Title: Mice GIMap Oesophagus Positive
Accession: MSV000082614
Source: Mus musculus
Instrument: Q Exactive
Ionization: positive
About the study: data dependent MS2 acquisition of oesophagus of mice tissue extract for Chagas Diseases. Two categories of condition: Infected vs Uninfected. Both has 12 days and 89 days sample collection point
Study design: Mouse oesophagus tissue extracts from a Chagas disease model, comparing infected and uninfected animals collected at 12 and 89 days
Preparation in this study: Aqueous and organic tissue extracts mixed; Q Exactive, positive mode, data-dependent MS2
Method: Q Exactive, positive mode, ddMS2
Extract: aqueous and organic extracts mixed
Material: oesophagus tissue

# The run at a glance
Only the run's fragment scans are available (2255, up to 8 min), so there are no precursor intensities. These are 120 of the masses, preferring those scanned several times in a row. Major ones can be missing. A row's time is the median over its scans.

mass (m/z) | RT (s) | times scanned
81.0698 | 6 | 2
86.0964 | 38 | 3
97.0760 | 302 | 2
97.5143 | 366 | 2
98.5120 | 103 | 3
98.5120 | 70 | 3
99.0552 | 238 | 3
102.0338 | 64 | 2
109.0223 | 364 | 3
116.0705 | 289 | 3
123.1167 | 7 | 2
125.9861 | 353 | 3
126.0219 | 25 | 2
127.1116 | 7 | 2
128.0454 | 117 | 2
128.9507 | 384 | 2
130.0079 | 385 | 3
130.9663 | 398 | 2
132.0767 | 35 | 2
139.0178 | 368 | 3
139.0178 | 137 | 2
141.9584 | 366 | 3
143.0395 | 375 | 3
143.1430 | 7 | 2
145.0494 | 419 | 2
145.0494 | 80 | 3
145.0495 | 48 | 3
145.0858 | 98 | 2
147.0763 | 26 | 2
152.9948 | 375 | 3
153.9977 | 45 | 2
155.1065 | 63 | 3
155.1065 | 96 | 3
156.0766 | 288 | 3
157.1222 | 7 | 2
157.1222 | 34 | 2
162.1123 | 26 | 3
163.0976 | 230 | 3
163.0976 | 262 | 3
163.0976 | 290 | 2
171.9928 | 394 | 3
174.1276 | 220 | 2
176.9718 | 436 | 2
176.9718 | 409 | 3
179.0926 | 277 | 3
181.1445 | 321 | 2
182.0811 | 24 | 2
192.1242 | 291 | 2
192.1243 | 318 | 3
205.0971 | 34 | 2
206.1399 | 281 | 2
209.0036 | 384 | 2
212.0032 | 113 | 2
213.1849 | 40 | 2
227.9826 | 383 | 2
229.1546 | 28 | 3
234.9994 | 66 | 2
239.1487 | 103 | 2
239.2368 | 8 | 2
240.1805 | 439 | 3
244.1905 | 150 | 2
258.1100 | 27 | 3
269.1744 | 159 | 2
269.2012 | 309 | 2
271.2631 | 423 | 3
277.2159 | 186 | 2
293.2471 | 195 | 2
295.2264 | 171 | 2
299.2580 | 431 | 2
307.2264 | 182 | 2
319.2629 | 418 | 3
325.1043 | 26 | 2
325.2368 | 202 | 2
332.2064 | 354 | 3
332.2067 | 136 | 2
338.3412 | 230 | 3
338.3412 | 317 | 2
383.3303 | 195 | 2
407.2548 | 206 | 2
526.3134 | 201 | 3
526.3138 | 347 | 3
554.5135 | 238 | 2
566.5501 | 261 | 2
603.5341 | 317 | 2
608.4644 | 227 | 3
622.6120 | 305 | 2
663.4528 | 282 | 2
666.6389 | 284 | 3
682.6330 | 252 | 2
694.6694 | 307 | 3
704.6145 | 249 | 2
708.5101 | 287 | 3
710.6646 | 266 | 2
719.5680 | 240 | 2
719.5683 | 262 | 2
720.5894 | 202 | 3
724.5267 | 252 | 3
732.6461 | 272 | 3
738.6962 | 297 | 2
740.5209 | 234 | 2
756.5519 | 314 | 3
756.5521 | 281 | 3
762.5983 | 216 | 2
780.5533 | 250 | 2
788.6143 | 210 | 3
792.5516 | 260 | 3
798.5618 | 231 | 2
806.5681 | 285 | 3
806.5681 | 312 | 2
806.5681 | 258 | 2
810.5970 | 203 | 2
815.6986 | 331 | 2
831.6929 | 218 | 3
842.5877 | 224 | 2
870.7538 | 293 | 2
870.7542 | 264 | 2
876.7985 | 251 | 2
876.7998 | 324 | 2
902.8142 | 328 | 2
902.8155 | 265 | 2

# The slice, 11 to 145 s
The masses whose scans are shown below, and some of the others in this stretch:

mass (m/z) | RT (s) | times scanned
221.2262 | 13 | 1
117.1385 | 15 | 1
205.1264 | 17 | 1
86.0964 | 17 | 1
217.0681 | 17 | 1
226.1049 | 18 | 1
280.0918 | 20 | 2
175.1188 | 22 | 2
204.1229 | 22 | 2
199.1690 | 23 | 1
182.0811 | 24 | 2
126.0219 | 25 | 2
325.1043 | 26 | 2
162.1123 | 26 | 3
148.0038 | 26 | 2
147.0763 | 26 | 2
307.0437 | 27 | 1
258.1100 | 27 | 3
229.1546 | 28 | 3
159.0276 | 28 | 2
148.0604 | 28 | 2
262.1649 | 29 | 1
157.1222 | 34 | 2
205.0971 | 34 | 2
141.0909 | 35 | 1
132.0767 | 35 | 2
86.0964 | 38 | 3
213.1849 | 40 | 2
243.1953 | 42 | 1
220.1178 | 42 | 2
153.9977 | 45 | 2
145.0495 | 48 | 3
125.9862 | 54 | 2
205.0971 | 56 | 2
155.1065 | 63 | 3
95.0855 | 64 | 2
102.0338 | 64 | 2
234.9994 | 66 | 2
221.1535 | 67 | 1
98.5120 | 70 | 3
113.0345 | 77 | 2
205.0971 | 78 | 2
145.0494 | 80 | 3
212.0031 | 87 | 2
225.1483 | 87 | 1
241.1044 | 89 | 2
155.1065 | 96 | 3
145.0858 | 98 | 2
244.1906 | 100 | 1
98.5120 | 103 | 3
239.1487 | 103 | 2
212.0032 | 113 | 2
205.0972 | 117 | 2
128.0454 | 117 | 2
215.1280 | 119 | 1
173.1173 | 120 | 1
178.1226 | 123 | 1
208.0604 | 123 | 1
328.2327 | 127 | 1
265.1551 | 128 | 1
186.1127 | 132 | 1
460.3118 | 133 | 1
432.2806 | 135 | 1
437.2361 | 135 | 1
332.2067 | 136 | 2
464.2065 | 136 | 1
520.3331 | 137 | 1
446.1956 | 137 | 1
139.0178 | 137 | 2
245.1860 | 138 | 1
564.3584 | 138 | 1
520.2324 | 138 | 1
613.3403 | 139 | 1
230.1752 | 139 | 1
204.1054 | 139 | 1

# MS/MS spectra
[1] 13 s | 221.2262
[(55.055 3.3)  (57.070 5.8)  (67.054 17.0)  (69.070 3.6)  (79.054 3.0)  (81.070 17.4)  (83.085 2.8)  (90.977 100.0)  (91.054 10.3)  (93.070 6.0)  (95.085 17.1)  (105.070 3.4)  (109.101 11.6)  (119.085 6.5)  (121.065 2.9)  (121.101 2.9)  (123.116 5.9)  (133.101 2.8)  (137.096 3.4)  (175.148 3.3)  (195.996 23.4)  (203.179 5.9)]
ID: The ion is C16H29+. This ion alone may not settle the call. Much of the strong signal is not assigned to this ion.

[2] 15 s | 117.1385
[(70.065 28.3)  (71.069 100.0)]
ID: Best ion formula, uncertain: C6H17N2+. Much of the strong signal is not assigned to this ion.

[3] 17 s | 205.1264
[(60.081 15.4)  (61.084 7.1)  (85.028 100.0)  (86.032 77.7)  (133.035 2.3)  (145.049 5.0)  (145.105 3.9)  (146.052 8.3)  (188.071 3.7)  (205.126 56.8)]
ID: The ion is C9H18NO4+. The selected precursor is its M+1 isotope peak.

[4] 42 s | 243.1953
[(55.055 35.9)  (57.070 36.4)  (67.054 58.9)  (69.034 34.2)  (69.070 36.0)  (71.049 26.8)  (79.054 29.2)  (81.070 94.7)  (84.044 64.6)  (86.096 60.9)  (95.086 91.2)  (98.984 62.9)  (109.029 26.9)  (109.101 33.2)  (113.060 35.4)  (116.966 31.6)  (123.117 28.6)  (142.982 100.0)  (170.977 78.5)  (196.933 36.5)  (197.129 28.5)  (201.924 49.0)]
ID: Fragments with one fitting formula: 123.117 C9H15+, 113.060 C6H9O2+, 109.101 C8H13+, 95.086 C7H11+, 81.070 C6H9+, 71.049 C4H7O+, 69.070 C5H9+, 69.034 C4H5O+, 67.054 C5H7+, 57.070 C4H9+, 55.055 C4H7+. No formula scored well. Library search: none.

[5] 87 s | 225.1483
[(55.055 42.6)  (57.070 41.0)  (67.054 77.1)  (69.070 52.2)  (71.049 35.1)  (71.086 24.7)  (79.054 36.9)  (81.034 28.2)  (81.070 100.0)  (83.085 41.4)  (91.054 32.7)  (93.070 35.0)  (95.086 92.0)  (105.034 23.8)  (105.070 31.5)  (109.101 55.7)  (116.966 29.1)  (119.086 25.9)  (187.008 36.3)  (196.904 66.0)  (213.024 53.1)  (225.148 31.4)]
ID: Likely formula C13H20O3 ([M+H]+, ion C13H21O3+).
Assigned peaks: 55.055 = C4H7+ (loss of C9H14O3) | 57.070 = C4H9+ (loss of C9H12O3) | 67.054 = C5H7+ (loss of C8H14O3) | 69.070 = C5H9+ (loss of C8H12O3) | 71.049 = C4H7O+ (loss of C9H14O2) | 71.086 = C5H11+ (loss of C8H10O3) | 79.054 = C6H7+ (loss of C7H14O3) | 81.034 = C5H5O+ (loss of C8H16O2) | 81.070 = C6H9+ (loss of C7H12O3) | 83.085 = C6H11+ (loss of C7H10O3) | 91.054 = C7H7+ (loss of C6H14O3) | 93.070 = C7H9+ (loss of C6H12O3) | 95.086 = C7H11+ (loss of C6H10O3) | 105.034 = C7H5O+ | 105.070 = C8H9+ (loss of C5H12O3) | 109.101 = C8H13+ (loss of C5H8O3) | 119.086 = C9H11+ (loss of C4H10O3) | 225.148 = C13H21O3+ precursor

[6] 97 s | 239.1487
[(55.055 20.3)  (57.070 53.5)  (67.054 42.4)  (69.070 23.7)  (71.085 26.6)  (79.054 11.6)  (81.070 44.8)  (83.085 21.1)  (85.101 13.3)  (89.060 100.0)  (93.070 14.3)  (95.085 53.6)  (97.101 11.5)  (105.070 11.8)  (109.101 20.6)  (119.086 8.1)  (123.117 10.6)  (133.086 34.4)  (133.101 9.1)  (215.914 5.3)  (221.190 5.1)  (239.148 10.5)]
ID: The ion is C10H23O6+.
Assigned peaks: 55.055 = C4H7+ | 57.070 = C4H9+ (loss of C6H14O6) | 67.054 = C5H7+ | 69.070 = C5H9+ | 71.085 = C5H11+ (loss of C5H12O6) | 79.054 = C6H7+ | 81.070 = C6H9+ | 83.085 = C6H11+ | 85.101 = C6H13+ (loss of C4H10O6) | 89.060 = C4H9O2+ (loss of C6H14O4) | 93.070 = C7H9+ | 95.085 = C7H11+ | 97.101 = C7H13+ | 105.070 = C8H9+ | 109.101 = C8H13+ | 119.086 = C9H11+ | 123.117 = C9H15+ | 133.086 = C6H13O3+ (loss of C4H10O3) | 239.148 = C10H23O6+ precursor

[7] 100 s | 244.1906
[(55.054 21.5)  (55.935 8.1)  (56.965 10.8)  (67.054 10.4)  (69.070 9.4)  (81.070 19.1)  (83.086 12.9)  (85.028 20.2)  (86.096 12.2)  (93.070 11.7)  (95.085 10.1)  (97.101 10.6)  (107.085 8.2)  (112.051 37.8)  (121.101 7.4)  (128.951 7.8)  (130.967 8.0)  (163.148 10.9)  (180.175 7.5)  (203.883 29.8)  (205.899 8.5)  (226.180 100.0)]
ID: Likely formula C13H25NO3 ([M+H]+, ion C13H26NO3+).
Assigned peaks: 55.054 = C4H7+ (loss of C9H19NO3) | 67.054 = C5H7+ (loss of C8H19NO3) | 69.070 = C5H9+ (loss of C8H17NO3) | 81.070 = C6H9+ (loss of C7H17NO3) | 83.086 = C6H11+ (loss of C7H15NO3) | 85.028 = C4H5O2+ (loss of C9H21NO) | 86.096 = C5H12N+ (loss of C8H14O3) | 93.070 = C7H9+ | 95.085 = C7H11+ (loss of C6H15NO3) | 97.101 = C7H13+ (loss of C6H13NO3) | 107.085 = C8H11+ | 121.101 = C9H13+ | 163.148 = C12H19+ | 180.175 = C12H22N+ (loss of CH2O2 + H2O) | 226.180 = C13H24NO2+ (loss of H2O)
Candidates for C13H25NO3 [M+H]+, with the chance of each: N-Undecanoylglycine, CCCCCCCCCCC(=O)NCC(=O)O 0.38 | other 0.62

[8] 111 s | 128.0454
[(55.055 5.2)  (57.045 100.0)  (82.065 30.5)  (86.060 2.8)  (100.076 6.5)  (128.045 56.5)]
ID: Likely formula C4H5N3O2 ([M+H]+, ion C4H6N3O2+).
Assigned peaks: 57.045 = C2H5N2+ (loss of C2HNO2) | 128.045 = C4H6N3O2+ precursor
Candidates for C4H5N3O2 [M+H]+, with the chance of each: 5-Aminouracil, Nc1c[nH]c(=O)[nH]c1=O 0.09 | 5-imino-1-methylimidazolidine-2,4-dione, CN1C(=N)C(=O)NC1=O 0.09 | 6-Azathymine, Cc1n[nH]c(=O)[nH]c1=O 0.05 | 2-methyliminoimidazolidine-4,5-dione, CN=C1NC(=O)C(=O)N1 0.04 | other 0.73

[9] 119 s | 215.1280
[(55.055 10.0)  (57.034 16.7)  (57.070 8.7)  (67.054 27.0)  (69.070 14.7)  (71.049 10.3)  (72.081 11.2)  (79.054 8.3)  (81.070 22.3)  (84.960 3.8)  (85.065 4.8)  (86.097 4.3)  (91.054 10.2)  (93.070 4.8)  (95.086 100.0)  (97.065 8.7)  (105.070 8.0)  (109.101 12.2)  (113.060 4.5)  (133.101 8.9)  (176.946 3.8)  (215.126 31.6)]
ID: Likely formula C11H18O4 ([M+H]+, ion C11H19O4+).
Assigned peaks: 55.055 = C4H7+ (loss of C7H12O4) | 57.034 = C3H5O+ (loss of C8H14O3) | 57.070 = C4H9+ (loss of C7H10O4) | 67.054 = C5H7+ (loss of C6H12O4) | 69.070 = C5H9+ (loss of C6H10O4) | 71.049 = C4H7O+ (loss of C7H12O3) | 79.054 = C6H7+ (loss of C5H12O4) | 81.070 = C6H9+ (loss of C5H10O4) | 85.065 = C5H9O+ (loss of C6H10O3) | 91.054 = C7H7+ | 93.070 = C7H9+ (loss of C4H10O4) | 95.086 = C7H11+ (loss of C4H8O4) | 97.065 = C6H9O+ (loss of C5H10O3) | 105.070 = C8H9+ | 109.101 = C8H13+ (loss of C3H6O4) | 113.060 = C6H9O2+ (loss of C5H10O2) | 133.101 = C10H13+ | 215.126 = C11H19O4+ precursor

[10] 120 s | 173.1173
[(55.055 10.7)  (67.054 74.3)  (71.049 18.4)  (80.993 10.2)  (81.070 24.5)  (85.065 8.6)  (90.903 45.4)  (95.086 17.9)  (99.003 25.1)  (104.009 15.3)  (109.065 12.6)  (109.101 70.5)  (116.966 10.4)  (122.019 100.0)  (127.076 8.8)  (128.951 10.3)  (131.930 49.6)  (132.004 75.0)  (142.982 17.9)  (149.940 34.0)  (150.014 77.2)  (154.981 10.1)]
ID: Likely formula C9H16O3 ([M+H]+, ion C9H17O3+). Much of the strong signal is not assigned to this ion.

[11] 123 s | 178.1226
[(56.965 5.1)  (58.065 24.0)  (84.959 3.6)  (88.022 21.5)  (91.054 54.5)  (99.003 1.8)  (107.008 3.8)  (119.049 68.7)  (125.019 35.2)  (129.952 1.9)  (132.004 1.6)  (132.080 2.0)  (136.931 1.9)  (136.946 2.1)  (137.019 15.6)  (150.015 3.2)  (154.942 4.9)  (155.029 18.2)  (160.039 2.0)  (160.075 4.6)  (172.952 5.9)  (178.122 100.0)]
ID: Likely formula C11H15NO ([M+H]+, ion C11H16NO+).
Assigned peaks: 58.065 = C3H8N+ (loss of C8H8O) | 91.054 = C7H7+ (loss of C4H9NO) | 119.049 = C8H7O+ (loss of C3H9N) | 178.122 = C11H16NO+ precursor

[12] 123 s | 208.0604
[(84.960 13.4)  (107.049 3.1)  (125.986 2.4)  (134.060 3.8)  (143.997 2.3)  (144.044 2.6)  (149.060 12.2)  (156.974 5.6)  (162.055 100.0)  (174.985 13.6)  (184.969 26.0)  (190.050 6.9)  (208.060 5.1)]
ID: Likely formula C10H9NO4 ([M+H]+, ion C10H10NO4+).
Assigned peaks: 149.060 = C9H9O2+ (loss of CHNO2) | 162.055 = C9H8NO2+ (loss of CH2O2) | 190.050 = C10H8NO3+ (loss of H2O) | 208.060 = C10H10NO4+ precursor
Candidates for C10H9NO4 [M+H]+, with the chance of each: 2-(6-hydroxy-2-oxo-1,3-dihydroindol-3-yl)acetic acid, O=C(O)CC1C(=O)Nc2cc(O)ccc21 0.15 | 2-(5-hydroxy-2-oxo-1,3-dihydroindol-3-yl)acetic acid, O=C(O)CC1C(=O)Nc2ccc(O)cc21 (in silico) 0.07 | 2-(7-hydroxy-2-oxo-1,3-dihydroindol-3-yl)acetic acid, O=C(O)CC1C(=O)Nc2c(O)cccc21 0.04 | other 0.74

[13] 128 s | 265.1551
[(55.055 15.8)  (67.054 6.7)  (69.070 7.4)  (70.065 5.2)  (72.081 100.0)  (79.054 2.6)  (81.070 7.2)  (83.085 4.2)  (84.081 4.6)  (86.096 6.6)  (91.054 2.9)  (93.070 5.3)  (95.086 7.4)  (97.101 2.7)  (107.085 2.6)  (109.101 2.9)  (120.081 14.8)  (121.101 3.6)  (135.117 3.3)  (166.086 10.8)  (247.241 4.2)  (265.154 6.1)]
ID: Formula C14H20N2O3, ion [M+H]+. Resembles Valylphenylalanine (CC(C)C(N)C(=O)NC(Cc1ccccc1)C(=O)O) but not peak for peak; possibly an isomer.
Assigned peaks: 55.055 = C4H7+ | 70.065 = C4H8N+ (loss of C10H13NO3) | 72.081 = C4H10N+ (loss of C10H11NO3) | 84.081 = C5H10N+ (loss of C9H11NO3) | 86.096 = C5H12N+ (loss of C9H9NO3) | 120.081 = C8H10N+ (loss of C6H11NO3) | 166.086 = C9H12NO2+ (loss of C5H9NO) | 265.154 = C14H21N2O3+ precursor

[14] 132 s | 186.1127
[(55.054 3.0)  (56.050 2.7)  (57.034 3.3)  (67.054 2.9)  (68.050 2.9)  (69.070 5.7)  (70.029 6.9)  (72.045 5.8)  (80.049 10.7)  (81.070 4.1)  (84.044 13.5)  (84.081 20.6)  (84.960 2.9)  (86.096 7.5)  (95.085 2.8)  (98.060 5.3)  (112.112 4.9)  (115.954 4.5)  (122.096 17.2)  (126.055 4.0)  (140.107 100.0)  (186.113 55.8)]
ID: The ion is C9H16NO3+. Likely class: Carboxylic acids and derivatives.
Assigned peaks: 69.070 = C5H9+ (loss of C4H7NO3) | 70.029 = C3H4NO+ (loss of C6H12O2) | 72.045 = C3H6NO+ (loss of C6H10O2) | 80.049 = C5H6N+ (loss of C4H10O3) | 81.070 = C6H9+ (loss of C3H7NO3) | 84.044 = C4H6NO+ (loss of C5H10O2) | 84.081 = C5H10N+ (loss of C4H6O3) | 86.096 = C5H12N+ (loss of C4H4O3) | 98.060 = C5H8NO+ (loss of C4H8O2) | 112.112 = C7H14N+ (loss of C2H2O3) | 122.096 = C8H12N+ (loss of CH2O2 + H2O) | 126.055 = C6H8NO2+ (loss of C3H8O) | 140.107 = C8H14NO+ (loss of CH2O2) | 186.113 = C9H16NO3+ precursor

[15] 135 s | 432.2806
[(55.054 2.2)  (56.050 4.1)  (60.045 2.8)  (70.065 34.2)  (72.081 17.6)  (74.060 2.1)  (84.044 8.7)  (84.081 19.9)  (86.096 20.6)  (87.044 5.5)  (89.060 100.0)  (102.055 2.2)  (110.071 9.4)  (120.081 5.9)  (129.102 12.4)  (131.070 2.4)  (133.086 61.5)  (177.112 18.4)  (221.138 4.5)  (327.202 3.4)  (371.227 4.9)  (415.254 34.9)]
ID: The ion is C18H42NO10+. Likely class: Organooxygen compounds.
Assigned peaks: 87.044 = C4H7O2+ | 89.060 = C4H9O2+ | 133.086 = C6H13O3+ | 177.112 = C8H17O4+ | 221.138 = C10H21O5+ | 371.227 = C16H35O9+ (loss of C2H7NO) | 415.254 = C18H39O10+ (loss of NH3)

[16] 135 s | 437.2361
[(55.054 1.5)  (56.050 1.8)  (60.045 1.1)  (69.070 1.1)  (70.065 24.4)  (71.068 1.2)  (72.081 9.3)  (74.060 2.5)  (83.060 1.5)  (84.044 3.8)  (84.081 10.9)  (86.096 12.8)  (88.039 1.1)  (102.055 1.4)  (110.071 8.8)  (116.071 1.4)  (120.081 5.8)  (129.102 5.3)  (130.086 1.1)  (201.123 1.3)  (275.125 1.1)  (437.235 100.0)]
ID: Fragments with one fitting formula: 129.102 C6H13N2O+, 120.081 C8H10N+, 116.071 C5H10NO2+, 110.071 C5H8N3+, 102.055 C4H8NO2+, 86.096 C5H12N+, 84.081 C5H10N+, 84.044 C4H6NO+, 83.060 C4H7N2+, 74.060 C3H8NO+, 72.081 C4H10N+, 70.065 C4H8N+, 56.050 C3H6N+, 55.054 C4H7+. Commonly read as 120.081 (phenylalanine immonium), 110.071 (histidine immonium), 86.096 (leucine or isoleucine immonium), though other structures fit. No formula scored well. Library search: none.

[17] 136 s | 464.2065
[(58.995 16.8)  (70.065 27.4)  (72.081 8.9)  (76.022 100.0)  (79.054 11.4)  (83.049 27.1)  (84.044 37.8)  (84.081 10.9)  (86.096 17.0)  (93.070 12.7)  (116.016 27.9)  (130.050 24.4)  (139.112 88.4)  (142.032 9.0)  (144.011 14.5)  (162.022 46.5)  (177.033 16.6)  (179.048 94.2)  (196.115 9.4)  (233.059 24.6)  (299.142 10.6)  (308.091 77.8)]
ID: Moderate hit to 4-hydroxynonenal glutathione, CCCCCC(O)C(CC=O)SCC(NC(=O)CCC(N)C(=O)O)C(=O)NCC(=O)O; C19H33N3O8S as [M+H]+. The formula is firmer than the structure.
Assigned peaks: 76.022 = C2H6NS+ | 83.049 = C5H7O+ | 84.044 = C4H6NO+ | 84.081 = C5H10N+ | 86.096 = C5H12N+ | 116.016 = C4H6NOS+ | 130.050 = C5H8NO3+ | 139.112 = C9H15O+ | 162.022 = C5H8NO3S+ | 196.115 = C11H18NS+ | 308.091 = C10H18N3O6S+ (loss of C9H16O2)

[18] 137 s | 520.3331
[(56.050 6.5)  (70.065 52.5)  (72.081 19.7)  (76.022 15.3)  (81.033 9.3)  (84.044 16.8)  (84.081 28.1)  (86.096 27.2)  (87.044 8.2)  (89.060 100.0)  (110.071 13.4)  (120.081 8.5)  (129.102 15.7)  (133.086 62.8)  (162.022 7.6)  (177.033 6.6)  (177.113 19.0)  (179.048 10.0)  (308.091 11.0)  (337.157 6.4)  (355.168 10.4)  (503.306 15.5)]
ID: Best ion formula, uncertain: C22H50NO12+. A better scan would help confirm this.
Assigned peaks: 81.033 = C5H5O+ | 87.044 = C4H7O2+ | 89.060 = C4H9O2+ | 133.086 = C6H13O3+ | 177.113 = C8H17O4+ | 179.048 = C13H7O+ | 503.306 = C22H47O12+ (loss of NH3)

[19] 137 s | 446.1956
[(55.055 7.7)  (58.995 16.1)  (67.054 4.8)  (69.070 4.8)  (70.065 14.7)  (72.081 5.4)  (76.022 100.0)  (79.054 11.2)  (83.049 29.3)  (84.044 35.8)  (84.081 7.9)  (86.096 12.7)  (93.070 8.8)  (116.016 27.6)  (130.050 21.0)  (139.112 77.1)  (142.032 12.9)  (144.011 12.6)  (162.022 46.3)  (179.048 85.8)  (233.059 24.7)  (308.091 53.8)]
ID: Appears at about the same time as scan 17, and together they fit one molecule, C19H33N3O8S, as [M+H]+ there and [M+H-H2O]+ here. The ion is then C19H32N3O7S+.
Assigned peaks: 58.995 = C2H3S+ | 67.054 = C5H7+ | 69.070 = C5H9+ | 76.022 = C2H6NS+ | 79.054 = C6H7+ | 83.049 = C5H7O+ | 84.044 = C4H6NO+ | 116.016 = C4H6NOS+ | 130.050 = C5H8NO3+ | 139.112 = C9H15O+ | 142.032 = C6H8NOS+ | 144.011 = C5H6NO2S+ | 162.022 = C5H8NO3S+ | 308.091 = C10H18N3O6S+ (loss of C9H14O)

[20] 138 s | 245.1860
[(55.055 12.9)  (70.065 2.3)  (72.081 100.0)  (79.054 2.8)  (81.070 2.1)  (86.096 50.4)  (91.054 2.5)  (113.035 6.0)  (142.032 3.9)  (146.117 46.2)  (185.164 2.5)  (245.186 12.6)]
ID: Likely formula C12H24N2O3 ([M+H]+, ion C12H25N2O3+). Likely class: Carboxylic acids and derivatives.
Assigned peaks: 55.055 = C4H7+ (loss of C8H18N2O3) | 72.081 = C4H10N+ (loss of C8H15NO3) | 86.096 = C5H12N+ (loss of C7H13NO3) | 113.035 = C4H5N2O2+ | 146.117 = C7H16NO2+ (loss of C5H9NO) | 245.186 = C12H25N2O3+ precursor

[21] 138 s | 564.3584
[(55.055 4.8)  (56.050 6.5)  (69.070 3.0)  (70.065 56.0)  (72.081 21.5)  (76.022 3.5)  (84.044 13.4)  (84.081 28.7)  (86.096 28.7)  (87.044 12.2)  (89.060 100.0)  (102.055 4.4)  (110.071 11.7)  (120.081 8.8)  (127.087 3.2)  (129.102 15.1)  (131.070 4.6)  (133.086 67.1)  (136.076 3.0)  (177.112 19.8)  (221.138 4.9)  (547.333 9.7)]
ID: The ion is C24H54NO13+. Likely class: Organooxygen compounds.
Assigned peaks: 55.055 = C4H7+ | 87.044 = C4H7O2+ | 89.060 = C4H9O2+ | 131.070 = C6H11O3+ | 133.086 = C6H13O3+ | 177.112 = C8H17O4+ | 221.138 = C10H21O5+ | 547.333 = C24H51O13+ (loss of NH3)

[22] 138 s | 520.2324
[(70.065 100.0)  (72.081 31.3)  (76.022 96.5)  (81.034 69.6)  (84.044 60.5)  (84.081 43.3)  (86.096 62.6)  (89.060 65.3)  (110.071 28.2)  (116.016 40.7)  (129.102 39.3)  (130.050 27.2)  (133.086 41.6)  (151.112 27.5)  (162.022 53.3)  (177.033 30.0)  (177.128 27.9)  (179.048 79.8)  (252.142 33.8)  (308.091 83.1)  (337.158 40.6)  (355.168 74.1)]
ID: Best ion formula, uncertain: C22H38N3O9S+.
Assigned peaks: 70.065 = C4H8N+ | 72.081 = C4H10N+ | 76.022 = C2H6NS+ | 81.034 = C5H5O+ | 84.044 = C4H6NO+ | 84.081 = C5H10N+ | 86.096 = C5H12N+ | 89.060 = C4H9O2+ | 110.071 = C5H8N3+ | 116.016 = C4H6NOS+ | 129.102 = C6H13N2O+ | 130.050 = C5H8NO3+ | 133.086 = C6H13O3+ | 151.112 = C10H15O+ | 162.022 = C5H8NO3S+ | 177.128 = C12H17O+ | 252.142 = C14H22NOS+ | 308.091 = C10H18N3O6S+ | 337.158 = C17H25N2O3S+ (loss of C5H13NO6) | 355.168 = C17H27N2O4S+ (loss of C5H11NO5)
Candidates for C22H37N3O9S [M+H]+, with the chance of each: CCCCCC(O)C(O)C=CC(CC=O)SCC(NC(=O)CCC(N)C(=O)O)C(=O)NCC(=O)O (in silico) 0.08 | CCCCCC(O)C=CC(O)C(CC=O)SCC(NC(=O)CCC(N)C(=O)O)C(=O)NCC(=O)O (in silico) 0.03 | other 0.89

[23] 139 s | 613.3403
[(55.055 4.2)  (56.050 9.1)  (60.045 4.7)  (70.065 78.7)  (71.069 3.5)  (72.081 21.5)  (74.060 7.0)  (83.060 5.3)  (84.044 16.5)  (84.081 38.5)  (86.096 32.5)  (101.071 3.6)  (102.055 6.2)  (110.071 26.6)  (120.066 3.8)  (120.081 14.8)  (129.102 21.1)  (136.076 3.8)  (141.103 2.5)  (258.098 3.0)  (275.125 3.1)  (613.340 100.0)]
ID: Fragments with one fitting formula: 129.102 C6H13N2O+, 120.081 C8H10N+, 110.071 C5H8N3+, 102.055 C4H8NO2+, 86.096 C5H12N+, 84.081 C5H10N+, 84.044 C4H6NO+, 83.060 C4H7N2+, 74.060 C3H8NO+, 72.081 C4H10N+, 70.065 C4H8N+, 60.045 C2H6NO+, 56.050 C3H6N+, 55.055 C4H7+. Commonly read as 120.081 (phenylalanine immonium), 110.071 (histidine immonium), 86.096 (leucine or isoleucine immonium), though other structures fit. Tentative formulas, best first: C25H45N10O8+, score 0.09. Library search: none.

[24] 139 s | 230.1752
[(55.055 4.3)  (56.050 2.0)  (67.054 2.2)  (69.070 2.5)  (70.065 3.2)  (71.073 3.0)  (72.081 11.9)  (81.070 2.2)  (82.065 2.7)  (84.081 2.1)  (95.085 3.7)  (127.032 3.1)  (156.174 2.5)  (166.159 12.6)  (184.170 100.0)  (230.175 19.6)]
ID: Likely formula C12H23NO3 ([M+H]+, ion C12H24NO3+). Likely class: Carboxylic acids and derivatives.
Assigned peaks: 55.055 = C4H7+ (loss of C8H17NO3) | 72.081 = C4H10N+ (loss of C8H14O3) | 166.159 = C11H20N+ (loss of CH2O2 + H2O) | 184.170 = C11H22NO+ (loss of CH2O2) | 230.175 = C12H24NO3+ precursor

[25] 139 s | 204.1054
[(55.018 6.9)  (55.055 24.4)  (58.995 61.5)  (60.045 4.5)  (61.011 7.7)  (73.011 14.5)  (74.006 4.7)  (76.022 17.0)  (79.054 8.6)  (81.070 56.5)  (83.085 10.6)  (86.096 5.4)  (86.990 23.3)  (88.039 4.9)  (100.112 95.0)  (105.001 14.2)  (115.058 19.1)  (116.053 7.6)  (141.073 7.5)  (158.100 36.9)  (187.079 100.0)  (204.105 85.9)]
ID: The ion is C9H18NO2S+. Likely class: Carboxylic acids and derivatives.
Assigned peaks: 55.018 = C3H3O+ (loss of C6H15NOS) | 55.055 = C4H7+ (loss of C5H11NO2S) | 58.995 = C2H3S+ (loss of C7H15NO2) | 60.045 = C2H6NO+ (loss of C7H12OS) | 61.011 = C2H5S+ (loss of C7H13NO2) | 73.011 = C3H5S+ (loss of C6H13NO2) | 74.006 = C2H4NS+ (loss of C7H14O2) | 76.022 = C2H6NS+ (loss of C7H12O2) | 79.054 = C6H7+ | 81.070 = C6H9+ (loss of C3H9NO2S) | 83.085 = C6H11+ (loss of C3H7NO2S) | 86.096 = C5H12N+ (loss of C4H6O2S) | 86.990 = C3H3OS+ (loss of C6H15NO) | 88.039 = C3H6NO2+ (loss of C6H12S) | 100.112 = C6H14N+ (loss of C3H4O2S) | 105.001 = C3H5O2S+ (loss of C6H13N) | 115.058 = C6H11S+ (loss of C3H7NO2) | 116.053 = C5H10NS+ (loss of C4H8O2) | 141.073 = C8H13S+ (loss of CH5NO2) | 158.100 = C8H16NS+ (loss of CH2O2) | 187.079 = C9H15O2S+ (loss of NH3) | 204.105 = C9H18NO2S+ precursor

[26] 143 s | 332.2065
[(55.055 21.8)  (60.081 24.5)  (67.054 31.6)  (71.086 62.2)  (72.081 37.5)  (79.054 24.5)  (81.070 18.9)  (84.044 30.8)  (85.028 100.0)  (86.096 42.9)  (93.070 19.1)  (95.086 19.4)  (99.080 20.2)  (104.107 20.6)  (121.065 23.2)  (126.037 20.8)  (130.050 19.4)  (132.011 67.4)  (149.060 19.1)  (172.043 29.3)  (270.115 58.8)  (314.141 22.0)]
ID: Level 3: CAR 9:1;O2 | C16H29NO6 | [M+H]+.
Assigned peaks: 55.055 = C4H7+ | 60.081 = C3H10N+ | 67.054 = C5H7+ | 71.086 = C5H11+ | 72.081 = C4H10N+ | 79.054 = C6H7+ | 81.070 = C6H9+ | 84.044 = C4H6NO+ | 85.028 = C4H5O2+ | 86.096 = C5H12N+ | 93.070 = C7H9+ | 95.086 = C7H11+ | 99.080 = C6H11O+ | 104.107 = C5H14NO+ | 121.065 = C8H9O+ | 130.050 = C5H8NO3+ | 149.060 = C9H9O2+

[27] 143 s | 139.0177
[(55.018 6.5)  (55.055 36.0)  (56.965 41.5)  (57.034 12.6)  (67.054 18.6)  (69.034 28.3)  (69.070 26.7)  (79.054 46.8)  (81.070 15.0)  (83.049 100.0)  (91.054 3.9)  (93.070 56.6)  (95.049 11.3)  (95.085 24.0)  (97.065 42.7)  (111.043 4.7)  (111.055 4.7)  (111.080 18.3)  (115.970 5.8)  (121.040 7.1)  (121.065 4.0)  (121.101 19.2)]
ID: Fragments with one fitting formula: 57.034 C3H5O+, 55.055 C4H7+. No formula scored well. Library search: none.

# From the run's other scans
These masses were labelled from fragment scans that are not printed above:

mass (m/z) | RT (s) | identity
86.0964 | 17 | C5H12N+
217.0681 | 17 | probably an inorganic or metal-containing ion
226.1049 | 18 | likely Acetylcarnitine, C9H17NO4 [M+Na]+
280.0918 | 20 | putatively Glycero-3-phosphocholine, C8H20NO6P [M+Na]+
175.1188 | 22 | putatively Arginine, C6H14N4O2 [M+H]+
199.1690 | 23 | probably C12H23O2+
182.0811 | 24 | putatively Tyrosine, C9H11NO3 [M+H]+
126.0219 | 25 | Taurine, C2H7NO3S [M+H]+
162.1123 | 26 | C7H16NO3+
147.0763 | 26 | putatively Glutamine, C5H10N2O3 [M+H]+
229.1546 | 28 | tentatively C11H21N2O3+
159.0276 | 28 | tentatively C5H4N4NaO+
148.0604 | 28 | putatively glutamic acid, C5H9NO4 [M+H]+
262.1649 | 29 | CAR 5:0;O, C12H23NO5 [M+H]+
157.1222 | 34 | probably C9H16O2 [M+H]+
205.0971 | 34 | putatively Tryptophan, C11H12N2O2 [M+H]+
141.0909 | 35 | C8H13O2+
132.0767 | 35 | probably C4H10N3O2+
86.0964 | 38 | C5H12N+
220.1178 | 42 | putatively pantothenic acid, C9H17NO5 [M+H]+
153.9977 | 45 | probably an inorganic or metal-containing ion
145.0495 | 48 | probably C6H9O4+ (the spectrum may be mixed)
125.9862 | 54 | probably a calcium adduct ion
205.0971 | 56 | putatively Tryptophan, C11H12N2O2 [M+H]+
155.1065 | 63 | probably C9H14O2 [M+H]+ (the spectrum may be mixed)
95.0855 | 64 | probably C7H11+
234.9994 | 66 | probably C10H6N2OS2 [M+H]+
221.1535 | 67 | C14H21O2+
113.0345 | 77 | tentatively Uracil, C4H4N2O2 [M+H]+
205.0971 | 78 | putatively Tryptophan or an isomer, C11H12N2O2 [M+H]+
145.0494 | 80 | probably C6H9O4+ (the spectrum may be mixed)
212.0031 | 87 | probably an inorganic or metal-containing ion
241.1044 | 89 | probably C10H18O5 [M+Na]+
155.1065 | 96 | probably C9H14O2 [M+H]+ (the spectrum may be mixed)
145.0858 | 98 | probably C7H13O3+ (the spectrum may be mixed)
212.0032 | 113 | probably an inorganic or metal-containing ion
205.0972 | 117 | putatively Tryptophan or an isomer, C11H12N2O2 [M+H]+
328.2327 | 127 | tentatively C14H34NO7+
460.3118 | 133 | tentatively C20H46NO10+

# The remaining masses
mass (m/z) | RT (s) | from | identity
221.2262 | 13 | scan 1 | probably C16H29+ (the spectrum may be mixed)
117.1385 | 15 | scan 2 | tentatively C6H17N2+ (the spectrum may be mixed)
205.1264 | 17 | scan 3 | perhaps an isotope peak of C9H18NO4+
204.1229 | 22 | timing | probably [M+H]+ of the molecule that gives 226.1049 (likely Acetylcarnitine)
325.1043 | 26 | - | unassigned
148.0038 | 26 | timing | probably [M+Na]+ of the molecule that gives 126.0219 (Taurine)
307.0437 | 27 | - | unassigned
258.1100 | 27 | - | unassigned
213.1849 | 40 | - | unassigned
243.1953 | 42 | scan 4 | unassigned
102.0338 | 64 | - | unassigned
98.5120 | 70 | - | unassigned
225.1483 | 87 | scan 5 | probably C13H20O3 [M+H]+
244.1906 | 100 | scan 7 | probably C13H25NO3 [M+H]+
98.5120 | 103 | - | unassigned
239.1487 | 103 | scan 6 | C10H23O6+
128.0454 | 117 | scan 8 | probably C4H5N3O2 [M+H]+
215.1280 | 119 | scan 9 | probably C11H18O4 [M+H]+
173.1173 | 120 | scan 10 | probably C9H16O3 [M+H]+ (the spectrum may be mixed)
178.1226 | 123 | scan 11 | probably C11H15NO [M+H]+
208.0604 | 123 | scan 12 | probably C10H9NO4 [M+H]+
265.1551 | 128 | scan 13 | tentatively Valylphenylalanine or an isomer, C14H20N2O3 [M+H]+
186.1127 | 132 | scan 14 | C9H16NO3+
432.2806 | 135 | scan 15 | C18H42NO10+
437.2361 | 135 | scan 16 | unassigned
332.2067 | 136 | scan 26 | CAR 9:1;O2, C16H29NO6 [M+H]+
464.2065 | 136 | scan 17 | tentatively 4-hydroxynonenal glutathione or an isomer, C19H33N3O8S [M+H]+
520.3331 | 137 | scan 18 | tentatively C22H50NO12+
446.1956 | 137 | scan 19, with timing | probably [M+H-H2O]+ of the molecule that gives 464.2065 (tentatively 4-hydroxynonenal glutathione or an isomer)
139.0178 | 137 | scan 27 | unassigned
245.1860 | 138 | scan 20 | probably C12H24N2O3 [M+H]+
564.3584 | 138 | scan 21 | C24H54NO13+
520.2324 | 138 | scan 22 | tentatively C22H38N3O9S+
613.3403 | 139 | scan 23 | unassigned
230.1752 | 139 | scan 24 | probably C12H23NO3 [M+H]+
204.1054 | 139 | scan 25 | C9H18NO2S+

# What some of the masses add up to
- At 18 s, 2 masses probably come from one molecule, likely Acetylcarnitine (C9H17NO4): 226.1049 [M+Na]+ and 204.1229 [M+H]+.
- At 25 s, 2 masses probably come from one molecule, Taurine (C2H7NO3S): 126.0219 [M+H]+ and 148.0038 [M+Na]+.
- At 136 s, 2 masses probably come from one molecule, tentatively 4-hydroxynonenal glutathione or an isomer (C19H33N3O8S): 464.2065 [M+H]+ and 446.1956 [M+H-H2O]+.